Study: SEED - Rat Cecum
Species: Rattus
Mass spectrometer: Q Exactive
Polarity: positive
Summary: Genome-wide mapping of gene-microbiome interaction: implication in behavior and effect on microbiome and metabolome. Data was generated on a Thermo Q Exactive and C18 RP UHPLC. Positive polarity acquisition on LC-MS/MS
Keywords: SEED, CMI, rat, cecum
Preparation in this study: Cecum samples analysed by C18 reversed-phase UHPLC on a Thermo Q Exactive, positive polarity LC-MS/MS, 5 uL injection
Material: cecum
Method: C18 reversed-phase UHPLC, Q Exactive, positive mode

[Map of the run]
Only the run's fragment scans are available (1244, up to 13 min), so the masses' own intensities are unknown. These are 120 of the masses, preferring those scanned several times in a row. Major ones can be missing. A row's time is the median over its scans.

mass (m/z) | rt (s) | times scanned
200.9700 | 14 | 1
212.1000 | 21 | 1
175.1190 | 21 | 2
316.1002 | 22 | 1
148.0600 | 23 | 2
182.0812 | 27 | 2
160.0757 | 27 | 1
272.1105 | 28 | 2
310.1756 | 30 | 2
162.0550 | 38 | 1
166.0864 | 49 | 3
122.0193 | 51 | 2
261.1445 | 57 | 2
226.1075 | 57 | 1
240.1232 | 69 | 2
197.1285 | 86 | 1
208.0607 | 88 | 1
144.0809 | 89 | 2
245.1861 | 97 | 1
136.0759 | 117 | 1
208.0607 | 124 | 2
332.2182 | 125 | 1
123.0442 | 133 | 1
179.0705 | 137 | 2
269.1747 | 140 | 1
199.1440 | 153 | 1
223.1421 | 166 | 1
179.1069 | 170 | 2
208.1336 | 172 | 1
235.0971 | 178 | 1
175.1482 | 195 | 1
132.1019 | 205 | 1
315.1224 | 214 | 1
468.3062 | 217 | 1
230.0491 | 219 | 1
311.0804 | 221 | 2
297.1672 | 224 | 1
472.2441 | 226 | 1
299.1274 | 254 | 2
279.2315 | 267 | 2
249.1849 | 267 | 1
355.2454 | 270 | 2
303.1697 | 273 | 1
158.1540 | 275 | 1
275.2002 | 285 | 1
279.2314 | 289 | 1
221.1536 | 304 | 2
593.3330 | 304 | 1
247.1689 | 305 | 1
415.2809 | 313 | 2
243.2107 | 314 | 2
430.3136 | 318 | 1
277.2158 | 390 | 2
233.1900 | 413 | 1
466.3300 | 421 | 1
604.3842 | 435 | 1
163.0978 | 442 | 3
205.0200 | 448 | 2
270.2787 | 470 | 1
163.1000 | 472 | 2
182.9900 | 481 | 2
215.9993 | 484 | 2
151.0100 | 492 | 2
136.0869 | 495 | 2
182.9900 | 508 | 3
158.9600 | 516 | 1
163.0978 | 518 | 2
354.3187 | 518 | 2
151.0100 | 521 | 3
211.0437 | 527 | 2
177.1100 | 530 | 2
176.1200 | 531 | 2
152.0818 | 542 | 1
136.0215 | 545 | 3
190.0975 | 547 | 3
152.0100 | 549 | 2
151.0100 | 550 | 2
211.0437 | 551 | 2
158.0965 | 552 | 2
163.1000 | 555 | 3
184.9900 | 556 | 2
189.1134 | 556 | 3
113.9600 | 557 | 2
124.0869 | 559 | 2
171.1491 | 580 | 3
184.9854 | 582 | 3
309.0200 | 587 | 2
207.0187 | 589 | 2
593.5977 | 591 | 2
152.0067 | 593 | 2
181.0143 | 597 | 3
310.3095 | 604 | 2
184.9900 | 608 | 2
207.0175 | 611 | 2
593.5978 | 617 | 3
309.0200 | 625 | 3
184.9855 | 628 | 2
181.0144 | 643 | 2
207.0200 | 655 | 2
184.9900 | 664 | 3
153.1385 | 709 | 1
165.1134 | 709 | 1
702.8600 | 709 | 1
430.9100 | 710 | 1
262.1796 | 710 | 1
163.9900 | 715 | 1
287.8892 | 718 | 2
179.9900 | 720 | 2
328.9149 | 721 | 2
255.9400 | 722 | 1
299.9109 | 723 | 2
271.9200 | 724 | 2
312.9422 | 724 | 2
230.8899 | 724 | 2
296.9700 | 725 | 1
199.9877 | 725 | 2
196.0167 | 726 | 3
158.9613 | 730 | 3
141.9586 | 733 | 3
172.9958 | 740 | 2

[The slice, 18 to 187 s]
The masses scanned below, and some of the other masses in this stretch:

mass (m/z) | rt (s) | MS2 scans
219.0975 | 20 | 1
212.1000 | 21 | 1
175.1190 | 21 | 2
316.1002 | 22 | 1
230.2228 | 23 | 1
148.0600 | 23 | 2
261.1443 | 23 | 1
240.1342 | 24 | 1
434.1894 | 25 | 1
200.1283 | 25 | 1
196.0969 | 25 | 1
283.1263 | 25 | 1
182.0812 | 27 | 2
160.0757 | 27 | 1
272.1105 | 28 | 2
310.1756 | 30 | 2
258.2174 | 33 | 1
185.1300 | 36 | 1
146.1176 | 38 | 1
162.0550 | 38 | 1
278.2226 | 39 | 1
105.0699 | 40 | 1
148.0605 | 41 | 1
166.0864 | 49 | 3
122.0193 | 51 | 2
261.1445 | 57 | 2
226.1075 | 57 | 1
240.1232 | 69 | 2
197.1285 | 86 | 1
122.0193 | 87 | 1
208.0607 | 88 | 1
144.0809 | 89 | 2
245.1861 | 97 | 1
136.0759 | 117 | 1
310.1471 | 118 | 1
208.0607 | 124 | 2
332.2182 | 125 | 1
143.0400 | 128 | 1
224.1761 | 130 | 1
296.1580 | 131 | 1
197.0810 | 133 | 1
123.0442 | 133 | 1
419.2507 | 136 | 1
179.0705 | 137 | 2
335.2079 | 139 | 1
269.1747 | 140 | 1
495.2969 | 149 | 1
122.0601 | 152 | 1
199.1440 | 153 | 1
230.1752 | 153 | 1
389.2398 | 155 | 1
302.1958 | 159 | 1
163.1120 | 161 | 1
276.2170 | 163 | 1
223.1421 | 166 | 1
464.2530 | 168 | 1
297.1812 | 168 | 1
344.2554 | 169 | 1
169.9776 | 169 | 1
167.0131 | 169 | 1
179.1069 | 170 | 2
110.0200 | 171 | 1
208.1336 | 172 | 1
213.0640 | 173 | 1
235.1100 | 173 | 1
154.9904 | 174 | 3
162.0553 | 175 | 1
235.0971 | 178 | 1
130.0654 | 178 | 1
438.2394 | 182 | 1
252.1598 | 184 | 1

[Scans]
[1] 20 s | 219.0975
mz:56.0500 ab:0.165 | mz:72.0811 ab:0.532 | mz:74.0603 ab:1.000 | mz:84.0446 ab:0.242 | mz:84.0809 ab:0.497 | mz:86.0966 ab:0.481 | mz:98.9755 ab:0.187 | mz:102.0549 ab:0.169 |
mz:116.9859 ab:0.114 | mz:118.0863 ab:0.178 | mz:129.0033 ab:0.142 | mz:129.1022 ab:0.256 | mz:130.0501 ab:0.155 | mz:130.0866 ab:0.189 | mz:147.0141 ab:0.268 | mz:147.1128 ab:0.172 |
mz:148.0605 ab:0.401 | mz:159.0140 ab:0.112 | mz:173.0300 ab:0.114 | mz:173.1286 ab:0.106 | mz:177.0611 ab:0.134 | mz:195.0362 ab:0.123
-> Ion C8H15N2O5+, likely [M+H]+ of C8H14N2O5; structure open.
Fragment ions:
- 56.0500 C3H6N+
- 72.0811 C4H10N+
- 74.0603 C3H8NO+
- 84.0446 C4H6NO+
- 84.0809 C5H10N+
- 86.0966 C5H12N+
- 102.0549 C4H8NO2+
- 118.0863 C5H12NO2+
- 129.1022 C6H13N2O+
- 130.0501 C5H8NO3+
- 130.0866 C6H12NO2+
- 147.1128 C6H15N2O2+
- 148.0605 C5H10NO4+
Chance of each structure for C8H14N2O5 [M+H]+:
- Alanine glutamate, CC(N)C(=O)NC(CCC(=O)O)C(=O)O, p=0.47
- other, p=0.53

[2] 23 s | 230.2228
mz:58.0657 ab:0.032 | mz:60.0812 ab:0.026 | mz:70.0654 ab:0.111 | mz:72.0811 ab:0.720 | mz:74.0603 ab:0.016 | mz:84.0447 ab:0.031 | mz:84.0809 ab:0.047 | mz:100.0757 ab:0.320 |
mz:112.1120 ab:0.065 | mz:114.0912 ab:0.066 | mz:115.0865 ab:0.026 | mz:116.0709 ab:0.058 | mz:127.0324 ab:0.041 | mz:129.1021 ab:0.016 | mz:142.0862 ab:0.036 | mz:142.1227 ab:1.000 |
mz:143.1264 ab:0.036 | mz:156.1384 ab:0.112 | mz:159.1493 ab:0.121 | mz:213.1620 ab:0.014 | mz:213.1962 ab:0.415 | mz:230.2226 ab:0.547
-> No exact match. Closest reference: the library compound, CCCC(=O)NCCCCNCCCN ([M+H]+ 216.2070), shifted by +14.0157 (+CH2). So [M+H]+ of C12H27N3O. Suggests one more CH2 (methylated form or homolog). The link is tentative.
Fragment ions:
- 58.0657 C3H8N+
- 70.0654 C4H8N+
- 72.0811 C4H10N+
- 84.0809 C5H10N+
- 100.0757 C5H10NO+
- 112.1120 C7H14N+
- 114.0912 C6H12NO+
- 142.1227 C8H16NO+
- 156.1384 C9H18NO+
- 159.1493 C8H19N2O+
- 213.1962 C12H25N2O+
- 230.2226 C12H28N3O+ precursor

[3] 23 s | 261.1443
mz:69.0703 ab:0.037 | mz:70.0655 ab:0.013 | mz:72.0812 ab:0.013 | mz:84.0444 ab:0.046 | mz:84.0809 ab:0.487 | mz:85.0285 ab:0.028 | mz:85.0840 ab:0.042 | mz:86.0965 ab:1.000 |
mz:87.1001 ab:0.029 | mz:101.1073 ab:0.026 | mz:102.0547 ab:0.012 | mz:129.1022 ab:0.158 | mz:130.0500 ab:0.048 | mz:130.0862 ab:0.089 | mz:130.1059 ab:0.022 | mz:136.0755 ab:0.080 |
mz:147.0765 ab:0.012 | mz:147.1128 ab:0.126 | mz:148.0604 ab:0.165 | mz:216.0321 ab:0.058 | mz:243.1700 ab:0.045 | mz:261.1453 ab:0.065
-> Level 3: C11H20N2O5 | [M+H]+ | Leu-Glu or isomer | CC(C)CC(N)C(=O)NC(CCC(=O)O)C(=O)O.
Fragment ions:
- 69.0703 C5H9+
- 70.0655 C4H8N+
- 72.0812 C4H10N+
- 84.0444 C4H6NO+
- 84.0809 C5H10N+
- 85.0285 C4H5O2+
- 86.0965 C5H12N+
- 102.0547 C4H8NO2+
- 129.1022 C6H13N2O+
- 130.0500 C5H8NO3+
- 130.0862 C6H12NO2+
- 136.0755 C8H10NO+
- 147.0765 C5H11N2O3+
- 147.1128 C6H15N2O2+
- 148.0604 C5H10NO4+
- 261.1453 C11H21N2O5+ precursor

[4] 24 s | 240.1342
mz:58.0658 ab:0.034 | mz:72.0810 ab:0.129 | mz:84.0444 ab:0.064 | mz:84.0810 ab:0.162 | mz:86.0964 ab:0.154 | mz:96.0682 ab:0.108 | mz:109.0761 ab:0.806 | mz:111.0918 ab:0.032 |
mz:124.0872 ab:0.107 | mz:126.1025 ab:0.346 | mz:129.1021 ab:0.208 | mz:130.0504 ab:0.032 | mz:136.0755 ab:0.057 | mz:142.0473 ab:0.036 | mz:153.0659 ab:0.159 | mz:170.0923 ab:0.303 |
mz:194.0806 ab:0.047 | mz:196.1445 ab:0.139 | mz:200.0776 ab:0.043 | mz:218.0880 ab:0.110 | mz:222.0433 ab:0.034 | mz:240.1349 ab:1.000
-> Ion C11H18N3O3+, likely [M+H]+ of C11H17N3O3; structure open. Class: Carboxylic acids and derivatives.
Fragment ions:
- 58.0658 C3H8N+
- 72.0810 C4H10N+
- 84.0444 C4H6NO+
- 84.0810 C5H10N+
- 86.0964 C5H12N+
- 109.0761 C6H9N2+
- 124.0872 C6H10N3+
- 126.1025 C6H12N3+
- 129.1021 C6H13N2O+
- 130.0504 C5H8NO3+
- 136.0755 C8H10NO+
- 153.0659 C7H9N2O2+
- 170.0923 C7H12N3O2+
- 194.0806 C10H12NO3+
- 196.1445 C10H18N3O+
- 240.1349 C11H18N3O3+ precursor
Chance of each structure for C11H17N3O3 [M+H]+:
- CCCC(=O)NC(Cc1cncn1C)C(=O)O (in silico), p=0.22
- other, p=0.78

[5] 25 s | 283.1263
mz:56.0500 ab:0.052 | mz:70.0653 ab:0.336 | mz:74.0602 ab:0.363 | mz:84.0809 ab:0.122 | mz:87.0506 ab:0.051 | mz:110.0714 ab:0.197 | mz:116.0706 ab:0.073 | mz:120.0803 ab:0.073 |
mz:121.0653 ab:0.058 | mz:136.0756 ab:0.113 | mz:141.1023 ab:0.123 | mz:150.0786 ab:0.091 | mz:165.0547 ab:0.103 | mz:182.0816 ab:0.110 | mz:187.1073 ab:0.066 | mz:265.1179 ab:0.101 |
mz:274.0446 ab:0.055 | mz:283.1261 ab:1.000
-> Appears at about the same time as scan 3, and the two masses fit one molecule, C11H20N2O5, as [M+H]+ there and [M+Na]+ here. The ion is then C11H20N2NaO5+.
Fragment ions:
- 56.0500 C3H6N+
- 70.0653 C4H8N+
- 74.0602 C3H8NO+
- 84.0809 C5H10N+
- 116.0706 C5H10NO2+
- 120.0803 C8H10N+
- 121.0653 C8H9O+
- 136.0756 C8H10NO+
- 141.1023 C7H13N2O+
- 150.0786 C8H10N2O+•
- 165.0547 C9H9O3+
- 182.0816 C9H12NO3+
- 187.1073 C8H15N2O3+
- 283.1261 C11H20N2NaO5+ precursor

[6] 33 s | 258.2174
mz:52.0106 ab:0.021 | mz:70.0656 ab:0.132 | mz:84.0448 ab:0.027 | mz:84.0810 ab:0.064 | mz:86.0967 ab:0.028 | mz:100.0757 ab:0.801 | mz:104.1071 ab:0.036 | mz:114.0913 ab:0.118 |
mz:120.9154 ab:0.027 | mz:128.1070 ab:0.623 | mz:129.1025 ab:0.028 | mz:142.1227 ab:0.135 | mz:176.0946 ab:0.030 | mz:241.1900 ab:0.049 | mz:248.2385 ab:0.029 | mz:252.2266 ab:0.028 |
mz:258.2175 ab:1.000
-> Ion C13H28N3O2+, likely [M+H]+ of C13H27N3O2; structure open.
Fragment ions:
- 70.0656 C4H8N+
- 84.0810 C5H10N+
- 100.0757 C5H10NO+
- 104.1071 C5H14NO+
- 114.0913 C6H12NO+
- 128.1070 C7H14NO+
- 142.1227 C8H16NO+
- 258.2175 C13H28N3O2+ precursor
Chance of each structure for C13H27N3O2 [M+H]+:
- CCCC(=O)NCCCCNCCCNC(C)=O (in silico), p=0.12
- CCCC(=O)NCCCNCCCCNC(C)=O (in silico), p=0.07
- other, p=0.81

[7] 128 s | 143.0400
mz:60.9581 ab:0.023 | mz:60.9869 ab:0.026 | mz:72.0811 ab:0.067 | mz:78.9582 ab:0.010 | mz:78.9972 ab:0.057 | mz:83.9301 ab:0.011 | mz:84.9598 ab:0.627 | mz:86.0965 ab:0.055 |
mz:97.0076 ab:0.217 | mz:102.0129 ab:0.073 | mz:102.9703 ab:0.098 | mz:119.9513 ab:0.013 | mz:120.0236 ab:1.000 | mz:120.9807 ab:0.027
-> Not annotated.

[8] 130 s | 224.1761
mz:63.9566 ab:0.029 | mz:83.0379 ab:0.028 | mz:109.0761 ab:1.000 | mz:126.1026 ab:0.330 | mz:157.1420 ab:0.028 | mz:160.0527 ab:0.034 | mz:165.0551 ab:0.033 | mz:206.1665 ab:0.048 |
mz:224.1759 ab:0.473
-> Ion C12H22N3O+, likely [M+H]+ of C12H21N3O; structure open.
Fragment ions:
- 109.0761 C6H9N2+
- 126.1026 C6H12N3+
- 224.1759 C12H22N3O+ precursor

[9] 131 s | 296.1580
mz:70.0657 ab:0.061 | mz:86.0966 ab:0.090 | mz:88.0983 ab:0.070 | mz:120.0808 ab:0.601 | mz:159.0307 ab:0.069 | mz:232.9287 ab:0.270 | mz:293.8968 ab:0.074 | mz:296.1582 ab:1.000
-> Small ions: 86.0966 C5H12N+, 70.0657 C4H8N+.

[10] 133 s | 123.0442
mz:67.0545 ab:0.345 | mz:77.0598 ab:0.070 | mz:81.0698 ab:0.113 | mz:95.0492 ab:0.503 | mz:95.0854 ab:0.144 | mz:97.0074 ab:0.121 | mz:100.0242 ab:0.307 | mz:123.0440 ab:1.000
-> The ion is C7H7O2+.
Fragment ions:
- 67.0545 C5H7+
- 95.0492 C6H7O+
- 123.0440 C7H7O2+ precursor

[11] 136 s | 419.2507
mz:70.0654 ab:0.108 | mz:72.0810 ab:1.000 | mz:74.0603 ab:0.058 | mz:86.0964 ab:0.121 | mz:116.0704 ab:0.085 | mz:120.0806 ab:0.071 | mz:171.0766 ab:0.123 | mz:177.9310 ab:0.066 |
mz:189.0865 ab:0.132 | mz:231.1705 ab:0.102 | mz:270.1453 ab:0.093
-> Ion C18H35N4O7+, likely [M+H]+ of C18H34N4O7; structure open.
Fragment ions:
- 70.0654 C4H8N+
- 72.0810 C4H10N+
- 74.0603 C3H8NO+
- 86.0964 C5H12N+
- 116.0704 C5H10NO2+
- 120.0806 C8H10N+
- 171.0766 C7H11N2O3+
- 189.0865 C7H13N2O4+
- 231.1705 C11H23N2O3+
- 270.1453 C12H20N3O4+
Chance of each structure for C18H34N4O7 [M+H]+:
- CC(C)CC(NC(=O)C(NC(=O)C(NC(=O)C(N)CO)C(C)O)C(C)C)C(=O)O, p=0.22
- CCC(C)C(NC(=O)C(NC(=O)C(NC(=O)C(N)CO)C(C)O)C(C)C)C(=O)O (in silico), p=0.03
- other, p=0.75

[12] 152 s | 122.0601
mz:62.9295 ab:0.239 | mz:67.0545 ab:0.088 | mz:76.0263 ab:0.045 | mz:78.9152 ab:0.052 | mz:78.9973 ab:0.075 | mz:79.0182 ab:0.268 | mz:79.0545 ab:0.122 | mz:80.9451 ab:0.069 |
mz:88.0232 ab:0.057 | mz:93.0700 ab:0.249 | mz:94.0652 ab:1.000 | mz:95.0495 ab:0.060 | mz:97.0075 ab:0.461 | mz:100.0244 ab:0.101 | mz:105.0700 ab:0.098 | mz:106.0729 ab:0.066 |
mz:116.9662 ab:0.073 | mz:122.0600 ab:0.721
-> The ion is C7H8NO+.
Fragment ions:
- 67.0545 C5H7+
- 79.0182 C5H3O+
- 79.0545 C6H7+
- 94.0652 C6H8N+
- 95.0495 C6H7O+
- 122.0600 C7H8NO+ precursor

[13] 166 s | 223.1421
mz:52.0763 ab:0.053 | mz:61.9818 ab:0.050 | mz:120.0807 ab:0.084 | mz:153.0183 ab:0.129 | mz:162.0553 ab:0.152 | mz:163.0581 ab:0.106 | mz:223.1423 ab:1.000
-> Ion formula probably C10H20N2NaO2+. This ion alone may not settle the call.

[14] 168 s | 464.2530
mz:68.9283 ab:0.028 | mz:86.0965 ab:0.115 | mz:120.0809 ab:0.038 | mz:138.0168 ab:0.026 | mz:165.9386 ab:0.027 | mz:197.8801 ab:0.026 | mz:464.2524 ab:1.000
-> Ion C25H35N3NaO4+, likely [M+Na]+ of C25H35N3O4; structure open. This ion alone may not settle the call.
Fragment ions:
- 86.0965 C5H12N+
- 120.0809 C8H10N+
- 138.0168 C4H5NNaO3+
- 464.2524 C25H35N3NaO4+ precursor

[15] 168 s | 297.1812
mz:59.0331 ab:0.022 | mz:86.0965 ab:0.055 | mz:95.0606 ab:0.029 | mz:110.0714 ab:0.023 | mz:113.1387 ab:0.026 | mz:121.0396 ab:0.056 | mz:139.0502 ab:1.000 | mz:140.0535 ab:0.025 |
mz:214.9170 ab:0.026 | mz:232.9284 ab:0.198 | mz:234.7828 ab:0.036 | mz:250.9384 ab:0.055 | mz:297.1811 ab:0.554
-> Ion C15H25N2O4+, likely [M+H]+ of C15H24N2O4; structure open. This scan alone may not settle the call.
Fragment ions:
- 86.0965 C5H12N+
- 121.0396 C6H5N2O+
- 139.0502 C6H7N2O2+
- 297.1811 C15H25N2O4+ precursor
Chance of each structure for C15H24N2O4 [M+H]+:
- CCOC(=O)c1cnn(C)c1COC1CCCC(OC)C1, p=0.10
- other, p=0.90

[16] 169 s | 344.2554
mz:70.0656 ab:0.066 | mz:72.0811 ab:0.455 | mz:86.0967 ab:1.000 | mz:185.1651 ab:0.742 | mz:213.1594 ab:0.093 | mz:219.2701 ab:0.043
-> Ion C17H34N3O4+, likely [M+H]+ of C17H33N3O4; structure open.
Fragment ions:
- 70.0656 C4H8N+
- 72.0811 C4H10N+
- 86.0967 C5H12N+
- 185.1651 C10H21N2O+
- 213.1594 C11H21N2O2+
Chance of each structure for C17H33N3O4 [M+H]+:
- Val-Ile-Ile, CCC(C)C(NC(=O)C(NC(=O)C(N)C(C)C)C(C)CC)C(=O)O, p=0.06
- Val-Ile-Leu, CCC(C)C(NC(=O)C(N)C(C)C)C(=O)NC(CC(C)C)C(=O)O, p=0.04
- Val-Leu-Ile, CCC(C)C(NC(=O)C(CC(C)C)NC(=O)C(N)C(C)C)C(=O)O, p=0.03
- other, p=0.87

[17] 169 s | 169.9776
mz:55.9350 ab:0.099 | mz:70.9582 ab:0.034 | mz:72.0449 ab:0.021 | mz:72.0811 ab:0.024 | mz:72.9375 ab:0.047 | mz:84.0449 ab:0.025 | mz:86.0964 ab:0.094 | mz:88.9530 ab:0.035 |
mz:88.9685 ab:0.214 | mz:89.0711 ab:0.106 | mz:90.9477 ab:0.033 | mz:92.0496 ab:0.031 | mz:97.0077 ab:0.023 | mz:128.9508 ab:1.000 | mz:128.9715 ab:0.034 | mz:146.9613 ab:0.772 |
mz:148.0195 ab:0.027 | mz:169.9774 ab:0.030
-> Likely inorganic or metal-containing ion.

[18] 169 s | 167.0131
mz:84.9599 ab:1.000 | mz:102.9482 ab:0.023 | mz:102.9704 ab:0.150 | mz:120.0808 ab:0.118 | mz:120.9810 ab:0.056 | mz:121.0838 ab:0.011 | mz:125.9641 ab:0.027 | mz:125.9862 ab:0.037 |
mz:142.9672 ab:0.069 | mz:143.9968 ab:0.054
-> Reads as calcium adduct ion (CaC5H7N2O2+).

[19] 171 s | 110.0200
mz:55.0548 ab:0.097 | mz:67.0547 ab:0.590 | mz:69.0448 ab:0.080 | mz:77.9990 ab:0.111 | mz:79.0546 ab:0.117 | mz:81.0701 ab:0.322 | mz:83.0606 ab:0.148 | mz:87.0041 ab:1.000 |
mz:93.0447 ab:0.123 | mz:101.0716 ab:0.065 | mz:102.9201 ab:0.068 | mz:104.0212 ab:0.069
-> Likely inorganic or metal-containing ion. This scan alone may not settle the call.

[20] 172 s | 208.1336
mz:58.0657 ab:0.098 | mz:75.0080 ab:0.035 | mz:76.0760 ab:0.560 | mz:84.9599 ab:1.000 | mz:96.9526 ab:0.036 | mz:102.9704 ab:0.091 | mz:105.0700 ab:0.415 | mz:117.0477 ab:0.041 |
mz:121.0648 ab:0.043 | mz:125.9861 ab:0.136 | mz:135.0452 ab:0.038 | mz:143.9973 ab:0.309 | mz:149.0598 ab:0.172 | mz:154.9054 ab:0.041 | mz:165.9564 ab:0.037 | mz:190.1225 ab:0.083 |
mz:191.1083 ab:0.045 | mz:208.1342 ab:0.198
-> Ion formula probably C12H18NO2+. Much of the strong signal is not assigned to this ion.

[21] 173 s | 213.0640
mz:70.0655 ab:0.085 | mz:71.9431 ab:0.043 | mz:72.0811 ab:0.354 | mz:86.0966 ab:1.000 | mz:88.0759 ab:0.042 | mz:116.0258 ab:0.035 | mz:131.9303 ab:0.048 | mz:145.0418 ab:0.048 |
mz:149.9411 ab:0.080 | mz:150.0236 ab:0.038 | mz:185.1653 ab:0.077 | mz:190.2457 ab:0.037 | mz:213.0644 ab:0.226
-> Ion formula probably C10H10N2NaO2+. This ion alone may not settle the call. Much of the strong signal is not assigned to this ion.

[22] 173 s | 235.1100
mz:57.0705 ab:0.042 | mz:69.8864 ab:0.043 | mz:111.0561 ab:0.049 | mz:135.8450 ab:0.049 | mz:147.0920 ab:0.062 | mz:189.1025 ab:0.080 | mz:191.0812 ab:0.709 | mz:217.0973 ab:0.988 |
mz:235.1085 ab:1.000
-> Ion C12H15N2O3+, likely [M+H]+ of C12H14N2O3; structure open.
Fragment ions:
- 57.0705 C4H9+
- 111.0561 C5H7N2O+
- 147.0920 C9H11N2+
- 189.1025 C11H13N2O+
- 191.0812 C10H11N2O2+
- 217.0973 C12H13N2O2+
- 235.1085 C12H15N2O3+ precursor

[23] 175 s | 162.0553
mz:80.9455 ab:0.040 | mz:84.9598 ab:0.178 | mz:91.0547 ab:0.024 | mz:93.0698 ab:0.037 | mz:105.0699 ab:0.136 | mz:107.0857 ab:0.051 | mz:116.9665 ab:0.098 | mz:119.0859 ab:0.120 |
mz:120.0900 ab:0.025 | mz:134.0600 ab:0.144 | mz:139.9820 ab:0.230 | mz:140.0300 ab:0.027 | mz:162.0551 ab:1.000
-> Ion formula probably C9H8NO2+. This scan alone may not settle the call.

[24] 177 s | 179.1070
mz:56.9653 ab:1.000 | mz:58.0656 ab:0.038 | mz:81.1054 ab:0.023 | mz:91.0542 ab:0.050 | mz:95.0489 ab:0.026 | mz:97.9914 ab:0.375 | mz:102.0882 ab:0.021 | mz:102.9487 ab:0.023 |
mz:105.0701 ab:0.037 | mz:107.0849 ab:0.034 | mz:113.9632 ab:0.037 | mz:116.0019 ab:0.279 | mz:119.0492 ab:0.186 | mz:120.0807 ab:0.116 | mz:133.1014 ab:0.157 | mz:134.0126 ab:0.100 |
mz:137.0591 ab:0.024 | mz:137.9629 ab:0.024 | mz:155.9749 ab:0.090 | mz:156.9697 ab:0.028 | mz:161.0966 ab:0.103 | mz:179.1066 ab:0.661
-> Mass differences fit H2O to 161.0966, CH2O2 to 133.1014. Small ions: 133.1014 C10H13+, 120.0807 C8H10N+.

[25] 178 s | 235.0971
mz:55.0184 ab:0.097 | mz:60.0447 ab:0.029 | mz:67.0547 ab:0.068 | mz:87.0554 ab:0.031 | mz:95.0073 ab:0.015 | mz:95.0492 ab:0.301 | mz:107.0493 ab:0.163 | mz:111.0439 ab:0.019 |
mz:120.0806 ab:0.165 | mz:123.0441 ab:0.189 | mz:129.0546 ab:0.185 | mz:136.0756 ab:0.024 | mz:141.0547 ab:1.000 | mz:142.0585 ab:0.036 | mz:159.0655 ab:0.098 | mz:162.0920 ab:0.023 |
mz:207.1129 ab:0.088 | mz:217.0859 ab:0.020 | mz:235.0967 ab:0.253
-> Candidate ion formulas, none certain: C13H15O4+, score 0.81. Top candidate: [M+H]+ of C13H14O4. Under C13H15O4+: fragment formulas: 159.0655 C7H11O4+, 141.0547 C7H9O3+, 129.0546 C6H9O3+, 123.0441 C7H7O2+, 107.0493 C7H7O+, 95.0492 C6H7O+, 67.0547 C5H7+, 55.0184 C3H3O+.

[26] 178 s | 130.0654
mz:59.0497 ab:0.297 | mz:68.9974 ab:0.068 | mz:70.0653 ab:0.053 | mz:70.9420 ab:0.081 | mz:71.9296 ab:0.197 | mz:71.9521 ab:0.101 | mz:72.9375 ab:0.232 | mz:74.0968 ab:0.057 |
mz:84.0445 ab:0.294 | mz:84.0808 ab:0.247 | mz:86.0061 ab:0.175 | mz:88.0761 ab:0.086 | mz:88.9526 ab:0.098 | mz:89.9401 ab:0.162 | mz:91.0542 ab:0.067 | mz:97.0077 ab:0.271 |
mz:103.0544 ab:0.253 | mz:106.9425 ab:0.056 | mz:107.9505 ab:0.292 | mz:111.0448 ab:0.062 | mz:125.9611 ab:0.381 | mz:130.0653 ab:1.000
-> Ion formula probably C9H8N+. This ion alone may not settle the call. Much of the strong signal is not assigned to this ion.

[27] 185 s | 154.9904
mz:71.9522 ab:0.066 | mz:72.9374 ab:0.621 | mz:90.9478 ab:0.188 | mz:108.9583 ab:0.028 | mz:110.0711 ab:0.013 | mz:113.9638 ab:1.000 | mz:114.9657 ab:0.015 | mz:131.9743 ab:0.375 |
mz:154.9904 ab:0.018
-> Likely inorganic or metal-containing ion.

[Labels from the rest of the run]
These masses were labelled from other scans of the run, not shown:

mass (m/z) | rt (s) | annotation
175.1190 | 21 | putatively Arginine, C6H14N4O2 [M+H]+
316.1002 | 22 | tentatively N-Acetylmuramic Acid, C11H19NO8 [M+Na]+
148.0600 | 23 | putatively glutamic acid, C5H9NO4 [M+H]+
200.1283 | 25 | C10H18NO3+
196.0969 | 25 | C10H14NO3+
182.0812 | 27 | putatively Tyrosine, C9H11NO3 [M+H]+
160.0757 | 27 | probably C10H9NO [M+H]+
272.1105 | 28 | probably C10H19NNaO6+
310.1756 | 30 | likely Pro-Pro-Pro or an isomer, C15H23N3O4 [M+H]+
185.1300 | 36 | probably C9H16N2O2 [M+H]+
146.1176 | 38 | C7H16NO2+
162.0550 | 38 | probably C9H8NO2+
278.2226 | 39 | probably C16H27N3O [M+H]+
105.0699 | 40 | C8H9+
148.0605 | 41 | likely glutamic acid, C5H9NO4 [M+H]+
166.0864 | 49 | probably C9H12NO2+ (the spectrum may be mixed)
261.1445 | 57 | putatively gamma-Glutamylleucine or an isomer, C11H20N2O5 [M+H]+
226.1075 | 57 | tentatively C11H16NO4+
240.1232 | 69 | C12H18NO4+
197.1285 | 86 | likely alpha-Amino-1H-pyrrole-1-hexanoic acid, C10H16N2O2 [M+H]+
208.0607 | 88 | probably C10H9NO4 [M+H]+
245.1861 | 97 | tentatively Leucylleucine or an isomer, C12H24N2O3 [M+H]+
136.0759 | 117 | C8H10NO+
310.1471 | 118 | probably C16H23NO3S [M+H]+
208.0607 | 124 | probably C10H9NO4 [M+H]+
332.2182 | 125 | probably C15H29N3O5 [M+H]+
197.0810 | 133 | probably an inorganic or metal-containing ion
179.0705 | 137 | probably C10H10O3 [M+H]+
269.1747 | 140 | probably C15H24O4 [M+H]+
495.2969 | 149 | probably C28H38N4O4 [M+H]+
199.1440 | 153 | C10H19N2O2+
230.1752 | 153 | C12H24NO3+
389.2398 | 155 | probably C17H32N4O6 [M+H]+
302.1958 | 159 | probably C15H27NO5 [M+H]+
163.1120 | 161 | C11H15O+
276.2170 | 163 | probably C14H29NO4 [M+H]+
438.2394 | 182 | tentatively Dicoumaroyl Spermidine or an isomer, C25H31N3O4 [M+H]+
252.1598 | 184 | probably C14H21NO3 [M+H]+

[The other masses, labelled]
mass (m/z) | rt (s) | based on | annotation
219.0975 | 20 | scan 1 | probably C8H14N2O5 [M+H]+
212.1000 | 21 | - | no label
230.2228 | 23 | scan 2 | probably C12H27N3O [M+H]+
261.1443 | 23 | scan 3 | tentatively Leu-Glu or an isomer, C11H20N2O5 [M+H]+
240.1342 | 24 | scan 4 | probably C11H17N3O3 [M+H]+
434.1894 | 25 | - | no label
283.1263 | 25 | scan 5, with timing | probably [M+Na]+ of the molecule that gives 261.1443 (tentatively Leu-Glu or an isomer)
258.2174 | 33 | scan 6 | probably C13H27N3O2 [M+H]+
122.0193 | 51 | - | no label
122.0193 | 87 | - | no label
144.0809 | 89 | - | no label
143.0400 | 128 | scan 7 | no label
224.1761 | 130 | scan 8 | probably C12H21N3O [M+H]+
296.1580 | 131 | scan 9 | no label
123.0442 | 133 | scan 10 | C7H7O2+
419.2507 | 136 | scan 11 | probably C18H34N4O7 [M+H]+
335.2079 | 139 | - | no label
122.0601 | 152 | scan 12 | C7H8NO+
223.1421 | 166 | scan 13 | tentatively C10H20N2NaO2+
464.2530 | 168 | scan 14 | probably C25H35N3O4 [M+Na]+
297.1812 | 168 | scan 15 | probably C15H24N2O4 [M+H]+
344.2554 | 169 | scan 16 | probably C17H33N3O4 [M+H]+
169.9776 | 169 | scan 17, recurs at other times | probably an inorganic or metal-containing ion (perhaps background, or a peak's tail)
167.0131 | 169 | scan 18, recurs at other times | probably a calcium adduct ion (perhaps background, or a peak's tail)
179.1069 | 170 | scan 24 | no label
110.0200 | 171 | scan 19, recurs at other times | probably an inorganic or metal-containing ion (perhaps background, or a peak's tail)
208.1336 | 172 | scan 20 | tentatively C12H18NO2+ (the spectrum may be mixed)
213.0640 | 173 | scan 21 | tentatively C10H10N2NaO2+ (the spectrum may be mixed)
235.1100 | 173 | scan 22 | probably C12H14N2O3 [M+H]+
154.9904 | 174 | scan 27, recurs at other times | probably an inorganic or metal-containing ion (perhaps background, or a peak's tail)
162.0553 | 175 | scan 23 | tentatively C9H8NO2+
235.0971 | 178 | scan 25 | no label
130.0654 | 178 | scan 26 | tentatively C9H8N+ (the spectrum may be mixed)

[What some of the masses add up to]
- At 23 s, 2 masses probably come from one molecule, tentatively Leu-Glu or an isomer (C11H20N2O5): 261.1443 [M+H]+ and 283.1263 [M+Na]+.